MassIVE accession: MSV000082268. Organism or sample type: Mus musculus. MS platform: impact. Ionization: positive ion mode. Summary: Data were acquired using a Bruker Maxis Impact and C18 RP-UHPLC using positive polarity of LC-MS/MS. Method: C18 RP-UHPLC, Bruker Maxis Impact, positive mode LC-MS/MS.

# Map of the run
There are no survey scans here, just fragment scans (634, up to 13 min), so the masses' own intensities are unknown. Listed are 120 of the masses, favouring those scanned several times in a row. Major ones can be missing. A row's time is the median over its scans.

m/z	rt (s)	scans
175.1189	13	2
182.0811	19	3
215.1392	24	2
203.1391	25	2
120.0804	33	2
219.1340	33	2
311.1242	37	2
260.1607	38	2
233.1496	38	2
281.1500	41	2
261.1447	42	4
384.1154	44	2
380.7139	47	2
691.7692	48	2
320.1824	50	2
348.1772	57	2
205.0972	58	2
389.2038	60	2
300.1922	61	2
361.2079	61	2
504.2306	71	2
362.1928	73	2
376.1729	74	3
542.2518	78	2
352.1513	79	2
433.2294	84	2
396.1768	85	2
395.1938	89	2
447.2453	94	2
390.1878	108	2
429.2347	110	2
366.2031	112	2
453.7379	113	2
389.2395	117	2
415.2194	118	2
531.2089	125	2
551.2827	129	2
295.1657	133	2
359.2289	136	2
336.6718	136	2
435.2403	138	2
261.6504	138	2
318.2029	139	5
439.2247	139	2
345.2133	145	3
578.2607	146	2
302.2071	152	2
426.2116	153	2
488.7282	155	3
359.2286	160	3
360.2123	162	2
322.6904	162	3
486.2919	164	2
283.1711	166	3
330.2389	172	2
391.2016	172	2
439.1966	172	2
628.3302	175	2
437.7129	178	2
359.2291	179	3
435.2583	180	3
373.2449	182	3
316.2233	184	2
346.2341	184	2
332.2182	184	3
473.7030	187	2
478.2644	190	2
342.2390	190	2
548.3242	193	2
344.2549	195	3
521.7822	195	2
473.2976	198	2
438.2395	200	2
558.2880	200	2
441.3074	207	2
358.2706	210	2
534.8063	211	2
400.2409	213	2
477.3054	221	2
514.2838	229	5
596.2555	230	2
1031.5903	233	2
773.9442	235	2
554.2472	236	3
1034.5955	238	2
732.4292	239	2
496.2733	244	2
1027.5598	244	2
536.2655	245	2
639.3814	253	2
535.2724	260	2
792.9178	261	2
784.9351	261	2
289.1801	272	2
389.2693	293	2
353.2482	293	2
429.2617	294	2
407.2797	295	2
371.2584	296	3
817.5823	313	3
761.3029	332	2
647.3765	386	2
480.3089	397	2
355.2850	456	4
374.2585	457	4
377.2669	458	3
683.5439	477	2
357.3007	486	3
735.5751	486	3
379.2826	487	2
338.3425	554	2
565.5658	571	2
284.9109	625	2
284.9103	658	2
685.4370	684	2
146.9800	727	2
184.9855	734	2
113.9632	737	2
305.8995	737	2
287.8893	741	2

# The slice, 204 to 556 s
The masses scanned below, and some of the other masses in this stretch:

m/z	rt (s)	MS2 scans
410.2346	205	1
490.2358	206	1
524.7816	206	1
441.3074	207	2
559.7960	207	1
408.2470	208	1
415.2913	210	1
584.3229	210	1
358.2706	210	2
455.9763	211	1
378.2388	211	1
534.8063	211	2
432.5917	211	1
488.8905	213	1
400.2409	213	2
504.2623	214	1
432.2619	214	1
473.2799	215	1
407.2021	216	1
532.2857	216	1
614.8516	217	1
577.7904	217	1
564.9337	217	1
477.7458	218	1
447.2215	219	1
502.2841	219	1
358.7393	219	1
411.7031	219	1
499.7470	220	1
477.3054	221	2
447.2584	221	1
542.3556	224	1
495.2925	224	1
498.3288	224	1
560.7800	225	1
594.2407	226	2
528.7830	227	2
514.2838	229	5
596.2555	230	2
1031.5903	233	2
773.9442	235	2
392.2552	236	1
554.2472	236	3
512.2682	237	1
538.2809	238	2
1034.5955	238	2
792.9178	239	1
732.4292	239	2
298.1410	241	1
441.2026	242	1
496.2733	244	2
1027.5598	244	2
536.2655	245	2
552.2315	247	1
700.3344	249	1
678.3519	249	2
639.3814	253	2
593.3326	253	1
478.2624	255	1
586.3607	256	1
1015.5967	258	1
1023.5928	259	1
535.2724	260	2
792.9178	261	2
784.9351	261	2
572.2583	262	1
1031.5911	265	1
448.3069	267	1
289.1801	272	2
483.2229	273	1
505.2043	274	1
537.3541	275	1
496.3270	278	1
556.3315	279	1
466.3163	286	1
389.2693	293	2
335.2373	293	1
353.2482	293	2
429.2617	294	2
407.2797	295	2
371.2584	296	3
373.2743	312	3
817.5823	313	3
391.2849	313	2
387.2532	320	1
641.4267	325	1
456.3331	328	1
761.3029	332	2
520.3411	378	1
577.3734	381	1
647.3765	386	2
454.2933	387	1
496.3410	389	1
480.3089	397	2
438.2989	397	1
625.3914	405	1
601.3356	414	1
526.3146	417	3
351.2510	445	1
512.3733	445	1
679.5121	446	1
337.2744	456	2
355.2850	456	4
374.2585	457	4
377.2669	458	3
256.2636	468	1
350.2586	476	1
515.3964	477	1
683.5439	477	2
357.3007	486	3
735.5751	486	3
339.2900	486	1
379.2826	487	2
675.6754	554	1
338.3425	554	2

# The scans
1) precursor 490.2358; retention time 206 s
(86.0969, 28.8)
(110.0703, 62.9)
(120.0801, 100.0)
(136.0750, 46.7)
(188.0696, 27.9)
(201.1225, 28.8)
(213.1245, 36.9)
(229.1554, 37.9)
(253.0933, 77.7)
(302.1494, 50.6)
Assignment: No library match. No formula scored well. Low-mass fragments fit 86.0969 C5H12N+. Possible markers: 86.0969 (leucine or isoleucine immonium).

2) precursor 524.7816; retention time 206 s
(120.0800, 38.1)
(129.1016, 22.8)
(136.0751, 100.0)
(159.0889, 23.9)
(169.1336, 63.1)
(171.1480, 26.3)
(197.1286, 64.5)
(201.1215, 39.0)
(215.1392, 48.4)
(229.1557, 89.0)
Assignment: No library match. No formula scored well. Low-mass fragments fit 169.1336 C9H17N2O+, 136.0751 C8H10NO+. Possible markers: 136.0751 (tyrosine immonium).

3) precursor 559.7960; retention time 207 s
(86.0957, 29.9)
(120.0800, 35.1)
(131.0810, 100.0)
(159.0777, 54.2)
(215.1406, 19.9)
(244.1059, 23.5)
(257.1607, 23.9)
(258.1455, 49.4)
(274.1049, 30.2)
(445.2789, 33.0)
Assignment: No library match. No formula scored well. Low-mass fragments fit 131.0810 C5H11N2O2+, 86.0957 C5H12N+. Possible markers: 86.0957 (leucine or isoleucine immonium).

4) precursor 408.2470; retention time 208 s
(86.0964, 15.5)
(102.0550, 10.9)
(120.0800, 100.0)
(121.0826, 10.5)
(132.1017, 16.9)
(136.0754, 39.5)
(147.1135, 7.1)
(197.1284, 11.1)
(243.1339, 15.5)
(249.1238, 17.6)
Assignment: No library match. No formula scored well. Low-mass fragments fit 136.0754 C8H10NO+, 132.1017 C6H14NO2+, 102.0550 C4H8NO2+, 86.0964 C5H12N+. Possible markers: 136.0754 (tyrosine immonium), 86.0964 (leucine or isoleucine immonium).

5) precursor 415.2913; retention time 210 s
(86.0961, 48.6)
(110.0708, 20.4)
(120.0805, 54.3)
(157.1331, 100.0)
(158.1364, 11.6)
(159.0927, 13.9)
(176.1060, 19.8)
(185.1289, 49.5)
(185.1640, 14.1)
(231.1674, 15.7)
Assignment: Ion formula probably C20H39N4O5+. Confidence 0.68.
Fragment ions: 185.1640 C10H21N2O+; 185.1289 C9H17N2O2+; 176.1060 C11H14NO+; 157.1331 C8H17N2O+; 110.0708 C5H8N3+; 86.0961 C5H12N+

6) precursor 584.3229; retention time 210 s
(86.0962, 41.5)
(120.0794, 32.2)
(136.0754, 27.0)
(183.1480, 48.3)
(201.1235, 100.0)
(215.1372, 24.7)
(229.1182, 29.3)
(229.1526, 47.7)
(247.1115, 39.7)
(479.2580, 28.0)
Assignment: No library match. No formula scored well. Low-mass fragments fit 136.0754 C8H10NO+, 86.0962 C5H12N+. Possible markers: 136.0754 (tyrosine immonium), 86.0962 (leucine or isoleucine immonium).

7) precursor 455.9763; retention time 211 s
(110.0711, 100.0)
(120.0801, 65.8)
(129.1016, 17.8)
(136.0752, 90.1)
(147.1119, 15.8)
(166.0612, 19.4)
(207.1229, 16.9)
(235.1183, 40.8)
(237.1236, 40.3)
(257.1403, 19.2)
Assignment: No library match. No formula scored well. Low-mass fragments fit 147.1119 C6H15N2O2+, 136.0752 C8H10NO+, 110.0711 C5H8N3+. Possible markers: 136.0752 (tyrosine immonium), 110.0711 (histidine immonium).

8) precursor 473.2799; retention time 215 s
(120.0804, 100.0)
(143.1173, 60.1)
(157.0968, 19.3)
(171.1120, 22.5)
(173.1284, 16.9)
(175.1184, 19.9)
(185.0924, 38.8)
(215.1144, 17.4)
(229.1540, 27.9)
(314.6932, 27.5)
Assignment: Ion C22H41N4O5S+, likely [M+H]+ of C22H40N4O5S; structure open. This scan alone may not settle the call. Confidence 0.80.
Fragment ions: 229.1540 C11H21N2O3+; 185.0924 C8H13N2O3+; 175.1184 C6H15N4O2+; 173.1284 C8H17N2O2+; 171.1120 C8H15N2O2+; 157.0968 C7H13N2O2+; 143.1173 C7H15N2O+

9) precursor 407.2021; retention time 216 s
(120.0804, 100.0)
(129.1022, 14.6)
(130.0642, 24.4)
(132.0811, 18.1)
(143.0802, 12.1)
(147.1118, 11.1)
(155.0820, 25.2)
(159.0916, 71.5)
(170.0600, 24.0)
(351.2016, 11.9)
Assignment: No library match. No formula scored well. Low-mass fragments fit 159.0916 C10H11N2+, 132.0811 C9H10N+. Possible markers: 159.0916 (tryptophan immonium).

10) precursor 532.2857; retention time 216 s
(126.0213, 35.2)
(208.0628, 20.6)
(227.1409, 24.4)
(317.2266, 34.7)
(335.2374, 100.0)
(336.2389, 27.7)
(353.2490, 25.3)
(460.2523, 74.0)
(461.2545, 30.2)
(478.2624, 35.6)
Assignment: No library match. No formula scored well.

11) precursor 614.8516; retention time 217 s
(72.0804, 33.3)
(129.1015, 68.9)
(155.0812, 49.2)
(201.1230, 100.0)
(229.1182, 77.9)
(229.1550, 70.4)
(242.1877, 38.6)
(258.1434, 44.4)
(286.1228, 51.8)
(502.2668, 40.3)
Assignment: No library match. No formula scored well. Low-mass fragments fit 155.0812 C7H11N2O2+, 72.0804 C4H10N+.

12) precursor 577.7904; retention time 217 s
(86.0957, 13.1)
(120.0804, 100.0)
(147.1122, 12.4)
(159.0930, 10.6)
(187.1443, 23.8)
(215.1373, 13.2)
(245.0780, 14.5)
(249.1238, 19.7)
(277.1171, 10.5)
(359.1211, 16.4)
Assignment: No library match. No formula scored well. Low-mass fragments fit 147.1122 C6H15N2O2+, 86.0957 C5H12N+.

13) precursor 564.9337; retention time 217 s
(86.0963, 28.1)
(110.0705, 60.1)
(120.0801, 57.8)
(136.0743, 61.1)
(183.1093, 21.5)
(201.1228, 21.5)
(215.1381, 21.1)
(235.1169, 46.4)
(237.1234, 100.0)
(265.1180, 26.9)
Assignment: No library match. No formula scored well. Low-mass fragments fit 110.0705 C5H8N3+, 86.0963 C5H12N+. Possible markers: 110.0705 (histidine immonium), 86.0963 (leucine or isoleucine immonium).

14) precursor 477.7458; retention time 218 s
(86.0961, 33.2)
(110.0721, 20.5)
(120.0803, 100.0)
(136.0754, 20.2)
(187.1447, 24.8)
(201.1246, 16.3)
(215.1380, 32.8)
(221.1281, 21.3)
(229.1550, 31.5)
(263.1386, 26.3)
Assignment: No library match. No formula scored well. Low-mass fragments fit 136.0754 C8H10NO+, 86.0961 C5H12N+. Possible markers: 136.0754 (tyrosine immonium), 86.0961 (leucine or isoleucine immonium).

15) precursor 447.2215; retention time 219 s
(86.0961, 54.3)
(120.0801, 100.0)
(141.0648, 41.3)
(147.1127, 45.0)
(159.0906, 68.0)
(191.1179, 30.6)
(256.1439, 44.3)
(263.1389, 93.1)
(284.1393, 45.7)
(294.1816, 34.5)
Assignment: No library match. No formula scored well. Low-mass fragments fit 147.1127 C6H15N2O2+, 86.0961 C5H12N+. Possible markers: 86.0961 (leucine or isoleucine immonium).

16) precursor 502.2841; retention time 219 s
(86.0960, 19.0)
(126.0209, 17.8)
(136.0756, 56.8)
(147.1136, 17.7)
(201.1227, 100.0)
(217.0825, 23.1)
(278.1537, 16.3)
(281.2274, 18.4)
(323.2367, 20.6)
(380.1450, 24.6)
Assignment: Ion formula probably C25H44NO7S+. This scan alone may not settle the call. Some main peaks are unassigned, so the spectrum may be mixed.

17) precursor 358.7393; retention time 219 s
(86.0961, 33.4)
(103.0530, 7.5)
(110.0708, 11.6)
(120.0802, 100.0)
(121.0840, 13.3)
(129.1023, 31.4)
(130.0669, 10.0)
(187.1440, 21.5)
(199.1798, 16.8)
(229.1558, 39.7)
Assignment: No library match. No formula scored well. Low-mass fragments fit 110.0708 C5H8N3+, 86.0961 C5H12N+. Possible markers: 86.0961 (leucine or isoleucine immonium).

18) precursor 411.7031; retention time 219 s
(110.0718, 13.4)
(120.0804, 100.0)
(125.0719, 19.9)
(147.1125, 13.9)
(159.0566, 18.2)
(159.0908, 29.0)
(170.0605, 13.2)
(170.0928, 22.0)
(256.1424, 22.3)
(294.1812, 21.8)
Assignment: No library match. No formula scored well. Low-mass fragments fit 159.0908 C10H11N2+, 147.1125 C6H15N2O2+. Possible markers: 159.0908 (tryptophan immonium).

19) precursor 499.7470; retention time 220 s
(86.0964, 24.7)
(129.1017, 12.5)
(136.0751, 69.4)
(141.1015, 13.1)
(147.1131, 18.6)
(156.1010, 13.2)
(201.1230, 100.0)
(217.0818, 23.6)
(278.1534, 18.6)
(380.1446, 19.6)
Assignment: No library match. No formula scored well. Low-mass fragments fit 147.1131 C6H15N2O2+, 136.0751 C8H10NO+, 86.0964 C5H12N+. Possible markers: 136.0751 (tyrosine immonium), 86.0964 (leucine or isoleucine immonium).

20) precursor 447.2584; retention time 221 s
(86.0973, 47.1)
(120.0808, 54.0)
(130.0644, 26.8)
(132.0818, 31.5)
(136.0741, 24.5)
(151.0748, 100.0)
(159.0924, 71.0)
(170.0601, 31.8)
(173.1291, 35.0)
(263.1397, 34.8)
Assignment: Ion formula probably C23H35N4O5+. This scan alone may not settle the call. Confidence 0.53.
Candidates for C23H34N4O5 [M+H]+, with the chance of each: CC(C)CC(NC(=O)C(C)N)C(=O)N1CCCC1C(=O)NC(Cc1ccccc1)C(=O)O: 0.07; CCC(C)C(NC(=O)C(C)N)C(=O)N1CCCC1C(=O)NC(Cc1ccccc1)C(=O)O (in silico): 0.03; something else: 0.90
Fragment ions: 173.1291 C8H17N2O2+; 170.0601 C11H8NO+; 151.0748 C9H11O2+; 136.0741 C6H8N4+•; 130.0644 C9H8N+

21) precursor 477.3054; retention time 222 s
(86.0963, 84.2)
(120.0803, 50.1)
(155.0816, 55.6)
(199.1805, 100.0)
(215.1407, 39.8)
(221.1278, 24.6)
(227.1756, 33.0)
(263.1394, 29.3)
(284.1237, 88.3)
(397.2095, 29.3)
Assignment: Ion C23H42N4NaO5+, likely [M+Na]+ of C23H42N4O5; structure open. This ion alone may not settle the call. Confidence 0.80.
Fragment ions: 284.1237 C12H18N3O5+; 263.1394 C14H19N2O3+; 227.1756 C12H23N2O2+; 221.1278 C12H17N2O2+; 215.1407 C13H20NaO+; 199.1805 C11H23N2O+; 155.0816 C7H11N2O2+; 86.0963 C5H12N+

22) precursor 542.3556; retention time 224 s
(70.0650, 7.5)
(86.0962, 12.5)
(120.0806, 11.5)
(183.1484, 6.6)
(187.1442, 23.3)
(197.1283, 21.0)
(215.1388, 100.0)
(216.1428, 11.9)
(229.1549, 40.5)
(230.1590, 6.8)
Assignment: Ion C26H48N5O7+, likely [M+H]+ of C26H47N5O7; structure open. Confidence 0.87.
Fragment ions: 229.1549 C11H21N2O3+; 215.1388 C10H19N2O3+; 197.1283 C10H17N2O2+; 187.1442 C9H19N2O2+; 183.1484 C10H19N2O+; 86.0962 C5H12N+; 70.0650 C4H8N+

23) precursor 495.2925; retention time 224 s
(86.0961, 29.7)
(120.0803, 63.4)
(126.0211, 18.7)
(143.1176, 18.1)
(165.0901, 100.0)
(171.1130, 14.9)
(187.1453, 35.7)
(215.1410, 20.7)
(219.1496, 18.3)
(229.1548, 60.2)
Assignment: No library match. No formula scored well. Low-mass fragments fit 171.1130 C8H15N2O2+, 143.1176 C7H15N2O+, 86.0961 C5H12N+. Possible markers: 86.0961 (leucine or isoleucine immonium).

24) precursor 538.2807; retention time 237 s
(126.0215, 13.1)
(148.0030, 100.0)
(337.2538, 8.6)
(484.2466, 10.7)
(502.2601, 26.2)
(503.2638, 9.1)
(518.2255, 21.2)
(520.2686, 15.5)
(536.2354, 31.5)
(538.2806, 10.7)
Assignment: Ion C26H45NNaO7S+, likely [M+Na]+ of C26H45NO7S; structure open. Confidence 0.99.
Fragment ions: 538.2806 C26H45NNaO7S+ (precursor); 520.2686 C26H43NNaO6S+ (H2O lost); 337.2538 C19H38NaOS+; 126.0215 C2H8NO3S+

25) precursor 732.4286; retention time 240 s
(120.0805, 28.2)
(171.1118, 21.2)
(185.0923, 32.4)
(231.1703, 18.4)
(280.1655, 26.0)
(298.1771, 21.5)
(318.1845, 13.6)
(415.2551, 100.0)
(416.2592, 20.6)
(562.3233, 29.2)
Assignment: Ion C36H58N7O9+, likely [M+H]+ of C36H57N7O9; structure open. Confidence 0.92.
Fragment ions: 562.3233 C28H44N5O7+; 415.2551 C19H35N4O6+; 318.1845 C22H24NO+; 298.1771 C15H20N7+; 280.1655 C14H22N3O3+; 231.1703 C11H23N2O3+; 185.0923 C8H13N2O3+; 171.1118 C8H15N2O2+

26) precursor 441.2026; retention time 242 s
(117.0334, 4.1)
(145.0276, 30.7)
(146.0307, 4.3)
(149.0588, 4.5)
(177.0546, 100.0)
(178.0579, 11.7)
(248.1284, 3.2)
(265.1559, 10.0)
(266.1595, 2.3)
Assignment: Putatively Diferuloyl putrescine (C24H28N2O6, [M+H]+): COc1cc(C=CC(=O)NCCCCNC(=O)C=Cc2ccc(O)c(OC)c2)ccc1O.
Fragment ions: 248.1284 C14H18NO3+ (*CCCCNC(=O)C=Cc1ccc(O)c(OC)c1); 177.0546 C10H9O3+ feruloyl acylium; 149.0588 C9H9O2+ (*C=Cc1ccc(O)c(OC)c1); 145.0276 C9H5O2+; 117.0334 C8H5O+

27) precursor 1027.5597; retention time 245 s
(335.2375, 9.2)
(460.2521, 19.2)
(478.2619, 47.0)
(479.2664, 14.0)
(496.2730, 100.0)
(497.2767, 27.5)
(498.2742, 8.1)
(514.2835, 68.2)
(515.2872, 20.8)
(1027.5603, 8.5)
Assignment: The ion is C52H87N2O14S2+. Confidence 0.99. Class: Steroids and steroid derivatives.
Fragment ions: 1027.5603 C52H87N2O14S2+ (precursor); 335.2375 C24H31O+

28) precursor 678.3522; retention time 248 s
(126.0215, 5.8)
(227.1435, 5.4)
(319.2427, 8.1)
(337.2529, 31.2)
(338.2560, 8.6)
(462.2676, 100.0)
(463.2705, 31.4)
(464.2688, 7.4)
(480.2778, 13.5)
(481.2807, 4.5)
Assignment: Ion C32H56NO12S+, likely [M+H]+ of C32H55NO12S; structure open. Confidence 0.95.
Candidates for C32H55NO12S [M+H]+, with the chance of each: CC(CCC(=O)NCCS(=O)(=O)O)C1CCC2C3C(O)CC4CC(OC5OC(CO)C(O)C(O)C5O)CCC4(C)C3CC(O)C12C: 0.43; something else: 0.57
Fragment ions: 462.2676 C22H40NO9+; 337.2529 C24H33O+; 319.2427 C24H31+; 227.1435 C16H19O+; 126.0215 C2H8NO3S+

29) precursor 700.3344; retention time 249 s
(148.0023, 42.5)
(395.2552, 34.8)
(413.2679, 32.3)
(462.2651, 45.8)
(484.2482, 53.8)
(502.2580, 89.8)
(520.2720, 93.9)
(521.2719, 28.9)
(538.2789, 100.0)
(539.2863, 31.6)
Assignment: Elutes with scan 28, and the two masses fit one molecule, C32H55NO12S, as [M+H]+ there and [M+Na]+ here. [M+Na]+ of C32H55NO12S; a weak lead is CC(CCC(=O)NCCS(=O)(=O)O)C1CCC2C3C(O)CC4CC(OC5OC(CO)C(O)C(O)C5O)CCC4(C)C3CC(O)C12C or something close to it. Confidence 0.52.
Fragment ions: 538.2789 C26H45NNaO7S+; 521.2719 C26H42NaO9+; 520.2720 C22H43NNaO11+; 502.2580 C26H41NNaO5S+; 484.2482 C25H40O7S+•; 413.2679 C21H42NaO4S+; 395.2552 C24H36NaO3+

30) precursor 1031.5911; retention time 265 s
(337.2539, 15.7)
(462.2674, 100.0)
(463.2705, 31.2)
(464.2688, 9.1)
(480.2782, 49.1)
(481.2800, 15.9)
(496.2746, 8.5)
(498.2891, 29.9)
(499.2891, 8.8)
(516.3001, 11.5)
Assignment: The ion is C52H91N2O14S2+. Confidence 1.00. Class: Steroids and steroid derivatives.

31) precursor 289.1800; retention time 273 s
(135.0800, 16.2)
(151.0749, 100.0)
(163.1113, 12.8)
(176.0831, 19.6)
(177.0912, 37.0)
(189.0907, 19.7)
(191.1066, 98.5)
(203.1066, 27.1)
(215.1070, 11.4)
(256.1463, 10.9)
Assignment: The ion is C18H25O3+. Confidence 1.00.
Fragment ions: 256.1463 C17H20O2+•; 215.1070 C14H15O2+ (C4H10O lost); 203.1066 C13H15O2+ (C5H10O lost); 191.1066 C12H15O2+ (C6H10O lost); 189.0907 C12H13O2+; 177.0912 C11H13O2+; 176.0831 C11H12O2+•; 163.1113 C11H15O+; 151.0749 C9H11O2+; 135.0800 C9H11O+

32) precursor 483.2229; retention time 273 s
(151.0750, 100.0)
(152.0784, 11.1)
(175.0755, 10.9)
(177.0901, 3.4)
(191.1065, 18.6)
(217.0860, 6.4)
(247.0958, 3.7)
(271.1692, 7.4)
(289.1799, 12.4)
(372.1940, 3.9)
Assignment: Ion C24H35O10+, likely [M+H]+ of C24H34O10; structure open. Confidence 0.92.
Fragment ions: 289.1799 C18H25O3+; 271.1692 C18H23O2+; 217.0860 C13H13O3+; 191.1065 C12H15O2+; 175.0755 C11H11O2+; 151.0750 C9H11O2+

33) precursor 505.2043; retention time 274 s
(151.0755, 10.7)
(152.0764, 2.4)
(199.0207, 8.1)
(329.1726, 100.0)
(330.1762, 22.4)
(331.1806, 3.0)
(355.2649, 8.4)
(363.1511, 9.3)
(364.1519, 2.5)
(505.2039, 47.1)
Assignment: Comes out with scan 32, and together they fit one molecule, C24H34O10, as [M+H]+ there and [M+Na]+ here. The ion is then C24H34NaO10+.
Fragment ions: 505.2039 C24H34NaO10+ (precursor); 329.1726 C18H26NaO4+; 199.0207 C6H8NaO6+; 151.0755 C9H11O2+

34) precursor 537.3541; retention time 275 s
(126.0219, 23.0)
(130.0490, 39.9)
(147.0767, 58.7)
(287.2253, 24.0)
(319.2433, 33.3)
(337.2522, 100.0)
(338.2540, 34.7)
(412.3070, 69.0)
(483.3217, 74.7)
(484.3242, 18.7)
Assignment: Formula C29H48N2O7, ion [M+H]+. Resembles Gln-CA (CC(CCC(=O)NC(CCC(N)=O)C(=O)O)C1CCC2C3C(O)CC4CC(O)CCC4(C)C3CC(O)C12C) but not peak for peak; possibly an isomer.
Fragment ions: 483.3217 C29H43N2O4+ (3 H2O lost); 147.0767 C5H11N2O3+; 130.0490 C5H8NO3+

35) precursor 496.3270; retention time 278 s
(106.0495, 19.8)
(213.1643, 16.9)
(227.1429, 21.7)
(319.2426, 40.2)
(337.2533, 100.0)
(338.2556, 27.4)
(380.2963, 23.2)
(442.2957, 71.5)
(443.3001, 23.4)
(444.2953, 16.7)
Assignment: [M+H]+, C27H45NO7, CC(CCC(=O)NC(CO)C(=O)O)C1CCC2C3C(O)CC4CC(O)CCC4(C)C3CC(O)C12C, Ser-CA [level 2].
Fragment ions: 442.2957 C27H40NO4+ (3 H2O lost); 337.2533 C24H33O+; 319.2426 C24H31+; 227.1429 C16H19O+; 213.1643 C16H21+; 106.0495 C3H8NO3+

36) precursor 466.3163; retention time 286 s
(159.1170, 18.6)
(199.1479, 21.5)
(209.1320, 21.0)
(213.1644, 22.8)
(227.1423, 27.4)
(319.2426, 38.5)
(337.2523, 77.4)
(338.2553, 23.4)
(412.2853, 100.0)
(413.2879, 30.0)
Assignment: Level 3: C26H43NO6 | [M+H]+ | glycocholic acid or isomer | CC(CCC(=O)NCC(=O)O)C1CCC2C3C(O)CC4CC(O)CCC4(C)C3CC(O)C12C The spectrum does not separate it from glycohyocholic acid (CC(CCC(=O)NCC(=O)O)C1CCC2C3C(O)C(O)C4CC(O)CCC4(C)C3CCC12C).
Fragment ions: 412.2853 C26H38NO3+ (3 H2O lost); 337.2523 C24H33O+; 319.2426 C24H31+; 227.1423 C16H19O+; 209.1320 C16H17+; 199.1479 C15H19+; 159.1170 C12H15+

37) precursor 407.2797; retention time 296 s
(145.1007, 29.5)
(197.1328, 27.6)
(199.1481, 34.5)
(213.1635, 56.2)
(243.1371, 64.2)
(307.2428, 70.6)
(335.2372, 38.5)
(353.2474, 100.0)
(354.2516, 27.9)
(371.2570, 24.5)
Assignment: 3-alpha-7-beta-12-keto, C24H38O5, [M+H]+, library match (level 2). SMILES CC(CCC(=O)O)C1CCC2C3C(O)CC4CC(O)CCC4(C)C3CC(=O)C12C.
Fragment ions: 371.2570 C24H35O3+ (2 H2O lost); 353.2474 C24H33O2+ (3 H2O lost); 335.2372 C24H31O+; 213.1635 C16H21+; 199.1481 C15H19+; 197.1328 C15H17+; 145.1007 C11H13+

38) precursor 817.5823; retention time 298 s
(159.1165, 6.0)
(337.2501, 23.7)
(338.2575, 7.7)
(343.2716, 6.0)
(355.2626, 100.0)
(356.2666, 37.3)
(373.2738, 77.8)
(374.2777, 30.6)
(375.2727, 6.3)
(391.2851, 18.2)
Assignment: The ion is C48H81O10+. Confidence 1.00.
Fragment ions: 391.2851 C24H39O4+; 375.2727 C20H39O6+; 373.2738 C24H37O3+; 355.2626 C24H35O2+; 159.1165 C12H15+

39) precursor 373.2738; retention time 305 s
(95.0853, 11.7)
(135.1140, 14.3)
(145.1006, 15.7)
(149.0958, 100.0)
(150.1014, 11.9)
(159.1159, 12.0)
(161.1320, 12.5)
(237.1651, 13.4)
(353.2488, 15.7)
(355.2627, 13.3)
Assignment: The ion is C24H37O3+. Confidence 0.99.
Fragment ions: 355.2627 C24H35O2+ (H2O lost); 161.1320 C12H17+; 159.1159 C12H15+; 149.0958 C10H13O+; 145.1006 C11H13+; 95.0853 C7H11+

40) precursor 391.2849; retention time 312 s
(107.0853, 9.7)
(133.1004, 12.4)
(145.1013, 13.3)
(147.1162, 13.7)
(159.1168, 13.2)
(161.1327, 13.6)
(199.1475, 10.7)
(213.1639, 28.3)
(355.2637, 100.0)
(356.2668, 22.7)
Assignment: Putatively cholic acid (C24H40O5, [M+H-H2O]+): CC(CCC(=O)O)C1CCC2C3C(O)CC4CC(O)CCC4(C)C3CC(O)C12C The isomer CC(CCC(=O)O)C1CCC2(O)C3C(O)CC4CC(O)CCC4(C)C3CCC12C fits about as well.
Fragment ions: 355.2637 C24H35O2+ (2 H2O lost); 213.1639 C16H21+; 199.1475 C15H19+; 161.1327 C12H17+; 159.1168 C12H15+; 147.1162 C11H15+; 145.1013 C11H13+; 133.1004 C10H13+; 107.0853 C8H11+

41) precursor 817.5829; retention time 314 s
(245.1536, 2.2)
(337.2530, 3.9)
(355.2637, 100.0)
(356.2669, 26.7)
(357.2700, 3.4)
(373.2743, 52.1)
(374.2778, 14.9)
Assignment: Elutes with scan 40, and together they fit one molecule, C24H40O5, as [M+H-H2O]+ there and [2M+H]+ here. The ion is then C48H81O10+.
Fragment ions: 373.2743 C24H37O3+; 355.2637 C24H35O2+

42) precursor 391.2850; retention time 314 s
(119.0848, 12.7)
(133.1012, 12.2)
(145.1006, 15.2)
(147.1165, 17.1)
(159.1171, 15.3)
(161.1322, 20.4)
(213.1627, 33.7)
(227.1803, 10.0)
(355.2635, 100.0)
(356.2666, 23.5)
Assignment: [M+H-H2O]+, C24H40O5, C12(C)C(O)CC3C(C(O)CC4CC(O)CCC43C)C1CCC2C(C)CCC(=O)O, cholic acid [level 2].
Fragment ions: 355.2635 C24H35O2+ (2 H2O lost); 213.1627 C16H21+; 161.1322 C12H17+; 159.1171 C12H15+; 147.1165 C11H15+; 145.1006 C11H13+; 133.1012 C10H13+; 119.0848 C9H11+

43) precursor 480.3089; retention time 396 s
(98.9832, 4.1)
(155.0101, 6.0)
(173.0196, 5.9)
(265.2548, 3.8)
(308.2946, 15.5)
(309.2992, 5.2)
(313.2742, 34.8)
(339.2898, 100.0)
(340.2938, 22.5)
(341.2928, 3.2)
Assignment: LPE 18:1, C23H46NO7P, [M+H]+; lysophosphatidylethanolamine by its class-specific fragments.
Fragment ions: 339.2898 C21H39O3+; 313.2742 C19H37O3+; 308.2946 C20H38NO+; 155.0101 C3H8O5P+; 98.9832 H4O4P+

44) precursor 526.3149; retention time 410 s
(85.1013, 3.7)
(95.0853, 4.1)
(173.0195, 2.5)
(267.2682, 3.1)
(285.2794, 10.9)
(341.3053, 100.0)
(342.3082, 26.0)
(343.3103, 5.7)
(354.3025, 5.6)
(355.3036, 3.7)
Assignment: The ion is C24H49NO9P+. Confidence 1.00.
Fragment ions: 341.3053 C21H41O3+; 285.2794 C18H37O2+; 95.0853 C7H11+

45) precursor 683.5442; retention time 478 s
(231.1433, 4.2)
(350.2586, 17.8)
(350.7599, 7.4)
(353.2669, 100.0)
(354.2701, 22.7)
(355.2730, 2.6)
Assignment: The ion is C38H76NaO8+. Confidence 0.99.

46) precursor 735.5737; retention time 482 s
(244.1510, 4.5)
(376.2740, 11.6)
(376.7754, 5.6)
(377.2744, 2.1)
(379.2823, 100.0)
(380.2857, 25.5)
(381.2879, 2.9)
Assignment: The ion is C42H80NaO8+. Confidence 0.95.

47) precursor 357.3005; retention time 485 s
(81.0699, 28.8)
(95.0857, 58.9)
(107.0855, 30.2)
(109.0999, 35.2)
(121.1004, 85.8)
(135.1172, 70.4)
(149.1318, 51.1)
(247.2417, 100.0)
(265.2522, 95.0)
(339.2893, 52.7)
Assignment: MG 18:1, C21H40O4, [M+H]+ (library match).
Fragment ions: 339.2893 C21H39O3+ (H2O lost); 265.2522 C18H33O+ (C3H8O3 lost); 247.2417 C18H31+; 149.1318 C11H17+; 135.1172 C10H15+; 121.1004 C9H13+; 107.0855 C8H11+; 95.0857 C7H11+; 81.0699 C6H9+

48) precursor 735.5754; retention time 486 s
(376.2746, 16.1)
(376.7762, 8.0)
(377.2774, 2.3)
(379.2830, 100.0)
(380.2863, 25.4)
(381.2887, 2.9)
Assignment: Comes out with scan 47, and together they fit one molecule, C21H40O4, as [M+H]+ there and [2M+Na]+ here. That would make the ion C42H80NaO8+.
Fragment ions: 379.2830 C23H39O4+; 376.2746 C27H36O+•

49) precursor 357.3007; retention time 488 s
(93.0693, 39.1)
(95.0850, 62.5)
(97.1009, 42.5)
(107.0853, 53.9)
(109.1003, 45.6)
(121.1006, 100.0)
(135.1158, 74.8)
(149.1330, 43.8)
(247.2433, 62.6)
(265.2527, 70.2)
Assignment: Lipid MG 18:1 (C21H40O4, [M+H]+), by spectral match.
Fragment ions: 265.2527 C18H33O+ (C3H8O3 lost); 149.1330 C11H17+; 135.1158 C10H15+; 121.1006 C9H13+; 109.1003 C8H13+; 107.0853 C8H11+; 97.1009 C7H13+; 95.0850 C7H11+; 93.0693 C7H9+

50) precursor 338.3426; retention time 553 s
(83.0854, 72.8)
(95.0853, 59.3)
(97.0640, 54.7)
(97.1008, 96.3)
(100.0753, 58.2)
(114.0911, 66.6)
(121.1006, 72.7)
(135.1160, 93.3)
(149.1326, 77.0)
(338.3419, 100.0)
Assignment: The ion is C22H44NO+. Confidence 1.00.
Fragment ions: 338.3419 C22H44NO+ (precursor); 149.1326 C11H17+; 135.1160 C10H15+; 121.1006 C9H13+; 114.0911 C6H12NO+; 100.0753 C5H10NO+; 97.1008 C7H13+; 97.0640 C6H9O+; 95.0853 C7H11+; 83.0854 C6H11+

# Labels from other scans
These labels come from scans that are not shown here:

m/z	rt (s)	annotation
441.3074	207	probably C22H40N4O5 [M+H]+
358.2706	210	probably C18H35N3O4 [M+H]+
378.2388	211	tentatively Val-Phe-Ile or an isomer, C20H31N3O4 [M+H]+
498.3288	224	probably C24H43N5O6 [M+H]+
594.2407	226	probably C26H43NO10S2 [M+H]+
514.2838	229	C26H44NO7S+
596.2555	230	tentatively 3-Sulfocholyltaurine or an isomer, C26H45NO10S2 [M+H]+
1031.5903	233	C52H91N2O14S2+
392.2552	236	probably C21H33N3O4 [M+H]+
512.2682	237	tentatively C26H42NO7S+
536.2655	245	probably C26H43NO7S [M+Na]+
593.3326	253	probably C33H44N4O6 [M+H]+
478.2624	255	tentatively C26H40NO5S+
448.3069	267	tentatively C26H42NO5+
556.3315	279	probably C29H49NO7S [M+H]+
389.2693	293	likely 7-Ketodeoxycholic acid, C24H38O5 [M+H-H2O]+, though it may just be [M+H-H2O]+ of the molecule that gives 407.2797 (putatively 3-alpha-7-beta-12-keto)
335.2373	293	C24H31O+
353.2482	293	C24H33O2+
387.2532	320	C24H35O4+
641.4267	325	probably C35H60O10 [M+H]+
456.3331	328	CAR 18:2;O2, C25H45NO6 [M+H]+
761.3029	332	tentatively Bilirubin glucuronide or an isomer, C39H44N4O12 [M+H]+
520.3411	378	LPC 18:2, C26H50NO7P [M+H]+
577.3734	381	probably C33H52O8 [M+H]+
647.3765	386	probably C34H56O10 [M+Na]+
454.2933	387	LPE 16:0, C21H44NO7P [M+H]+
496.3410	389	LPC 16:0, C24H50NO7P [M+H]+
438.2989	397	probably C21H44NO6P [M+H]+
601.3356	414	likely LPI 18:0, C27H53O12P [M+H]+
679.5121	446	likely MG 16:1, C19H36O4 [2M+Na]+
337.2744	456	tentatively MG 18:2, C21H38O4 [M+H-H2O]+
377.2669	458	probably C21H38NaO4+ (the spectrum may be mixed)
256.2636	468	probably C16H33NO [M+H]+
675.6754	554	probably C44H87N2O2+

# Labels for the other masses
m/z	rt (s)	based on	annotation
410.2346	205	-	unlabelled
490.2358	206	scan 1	unlabelled
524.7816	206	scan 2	unlabelled
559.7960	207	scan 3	unlabelled
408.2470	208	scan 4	unlabelled
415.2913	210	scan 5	tentatively C20H39N4O5+
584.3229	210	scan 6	unlabelled
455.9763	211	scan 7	unlabelled
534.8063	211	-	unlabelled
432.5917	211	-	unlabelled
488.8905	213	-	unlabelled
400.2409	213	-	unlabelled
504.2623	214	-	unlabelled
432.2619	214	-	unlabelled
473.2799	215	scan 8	probably C22H40N4O5S [M+H]+
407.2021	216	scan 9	unlabelled
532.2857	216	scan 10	unlabelled
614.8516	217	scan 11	unlabelled
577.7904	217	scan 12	unlabelled
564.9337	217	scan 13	unlabelled
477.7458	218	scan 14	unlabelled
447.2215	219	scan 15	unlabelled
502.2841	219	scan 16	tentatively C25H44NO7S+ (the spectrum may be mixed)
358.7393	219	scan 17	unlabelled
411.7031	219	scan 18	unlabelled
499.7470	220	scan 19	unlabelled
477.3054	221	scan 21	probably C23H42N4O5 [M+Na]+
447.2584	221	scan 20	tentatively C23H35N4O5+
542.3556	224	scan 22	probably C26H47N5O7 [M+H]+
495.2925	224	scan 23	unlabelled
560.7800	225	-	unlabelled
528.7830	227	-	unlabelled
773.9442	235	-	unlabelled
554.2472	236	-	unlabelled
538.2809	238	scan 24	probably C26H45NO7S [M+Na]+
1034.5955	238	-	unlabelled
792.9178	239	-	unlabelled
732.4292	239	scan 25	probably C36H57N7O9 [M+H]+
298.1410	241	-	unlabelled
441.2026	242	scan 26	putatively Diferuloyl putrescine, C24H28N2O6 [M+H]+
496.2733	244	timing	probably [M+H-H2O]+ of the molecule that gives 536.2655 (C26H43NO7S)
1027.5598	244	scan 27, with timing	probably [2M+H]+ of the molecule that gives 536.2655 (C26H43NO7S)
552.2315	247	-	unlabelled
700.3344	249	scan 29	tentatively CC(CCC(=O)NCCS(=O)(=O)O)C1CCC2C3C(O)CC4CC(OC5OC(CO)C(O)C(O)C5O)CCC4(C)C3CC(O)C12C or an isomer, C32H55NO12S [M+Na]+
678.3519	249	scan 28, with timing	probably [M+H]+ of the molecule that gives 700.3344 (C32H55NO12S)
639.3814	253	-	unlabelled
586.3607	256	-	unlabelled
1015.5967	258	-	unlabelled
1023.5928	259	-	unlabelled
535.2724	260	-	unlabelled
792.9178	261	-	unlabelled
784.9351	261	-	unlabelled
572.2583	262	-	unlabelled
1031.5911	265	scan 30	C52H91N2O14S2+
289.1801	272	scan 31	C18H25O3+
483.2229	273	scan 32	probably C24H34O10 [M+H]+
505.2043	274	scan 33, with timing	probably [M+Na]+ of the molecule that gives 483.2229 (C24H34O10)
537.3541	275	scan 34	tentatively Gln-CA or an isomer, C29H48N2O7 [M+H]+
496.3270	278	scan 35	putatively Ser-CA, C27H45NO7 [M+H]+
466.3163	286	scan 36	tentatively glycocholic acid or an isomer, C26H43NO6 [M+H]+
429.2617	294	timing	probably [M+Na]+ of the molecule that gives 407.2797 (putatively 3-alpha-7-beta-12-keto)
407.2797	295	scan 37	putatively 3-alpha-7-beta-12-keto, C24H38O5 [M+H]+
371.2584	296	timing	probably [M+H-2H2O]+ of the molecule that gives 407.2797 (putatively 3-alpha-7-beta-12-keto)
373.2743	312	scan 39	C24H37O3+
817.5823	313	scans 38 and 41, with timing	probably [2M+H]+ of the molecule that gives 391.2849 (putatively cholic acid or an isomer)
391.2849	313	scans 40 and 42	putatively cholic acid or an isomer, C24H40O5 [M+H-H2O]+
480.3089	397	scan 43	LPE 18:1, C23H46NO7P [M+H]+
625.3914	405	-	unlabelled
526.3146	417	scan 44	C24H49NO9P+
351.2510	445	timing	probably [M+Na]+ of the molecule that gives 679.5121 (likely MG 16:1)
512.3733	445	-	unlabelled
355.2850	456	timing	probably [M+H]+ of the molecule that gives 337.2744 (tentatively MG 18:2)
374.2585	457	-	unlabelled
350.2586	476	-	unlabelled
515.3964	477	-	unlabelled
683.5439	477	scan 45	C38H76NaO8+
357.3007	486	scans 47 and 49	putatively MG 18:1, C21H40O4 [M+H]+
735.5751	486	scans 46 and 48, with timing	probably [2M+Na]+ of the molecule that gives 357.3007 (putatively MG 18:1)
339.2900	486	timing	probably [M+H-H2O]+ of the molecule that gives 357.3007 (putatively MG 18:1)
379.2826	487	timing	probably [M+Na]+ of the molecule that gives 357.3007 (putatively MG 18:1)
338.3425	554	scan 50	C22H44NO+

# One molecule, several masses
- At 245 s, 3 masses probably come from one molecule, C26H43NO7S: 536.2655 [M+Na]+, 496.2733 [M+H-H2O]+ and 1027.5598 [2M+H]+.
- At 249 s, 2 masses probably come from one molecule, tentatively CC(CCC(=O)NCCS(=O)(=O)O)C1CCC2C3C(O)CC4CC(OC5OC(CO)C(O)C(O)C5O)CCC4(C)C3CC(O)C12C or an isomer (C32H55NO12S): 700.3344 [M+Na]+ and 678.3519 [M+H]+.
- At 273 s, 2 masses probably come from one molecule, C24H34O10: 483.2229 [M+H]+ and 505.2043 [M+Na]+.
- At 295 s, 3 masses probably come from one molecule, putatively 3-alpha-7-beta-12-keto (C24H38O5): 407.2797 [M+H]+, 429.2617 [M+Na]+ and 371.2584 [M+H-2H2O]+.
- At 313 s, 2 masses probably come from one molecule, putatively cholic acid or an isomer (C24H40O5): 391.2849 [M+H-H2O]+ and 817.5823 [2M+H]+.
- At 446 s, 2 masses probably come from one molecule, likely MG 16:1 (C19H36O4): 679.5121 [2M+Na]+ and 351.2510 [M+Na]+.
- At 456 s, 2 masses probably come from one molecule, tentatively MG 18:2 (C21H38O4): 337.2744 [M+H-H2O]+ and 355.2850 [M+H]+.
- At 486 s, 4 masses probably come from one molecule, putatively MG 18:1 (C21H40O4): 357.3007 [M+H]+, 379.2826 [M+Na]+, 339.2900 [M+H-H2O]+ and 735.5751 [2M+Na]+.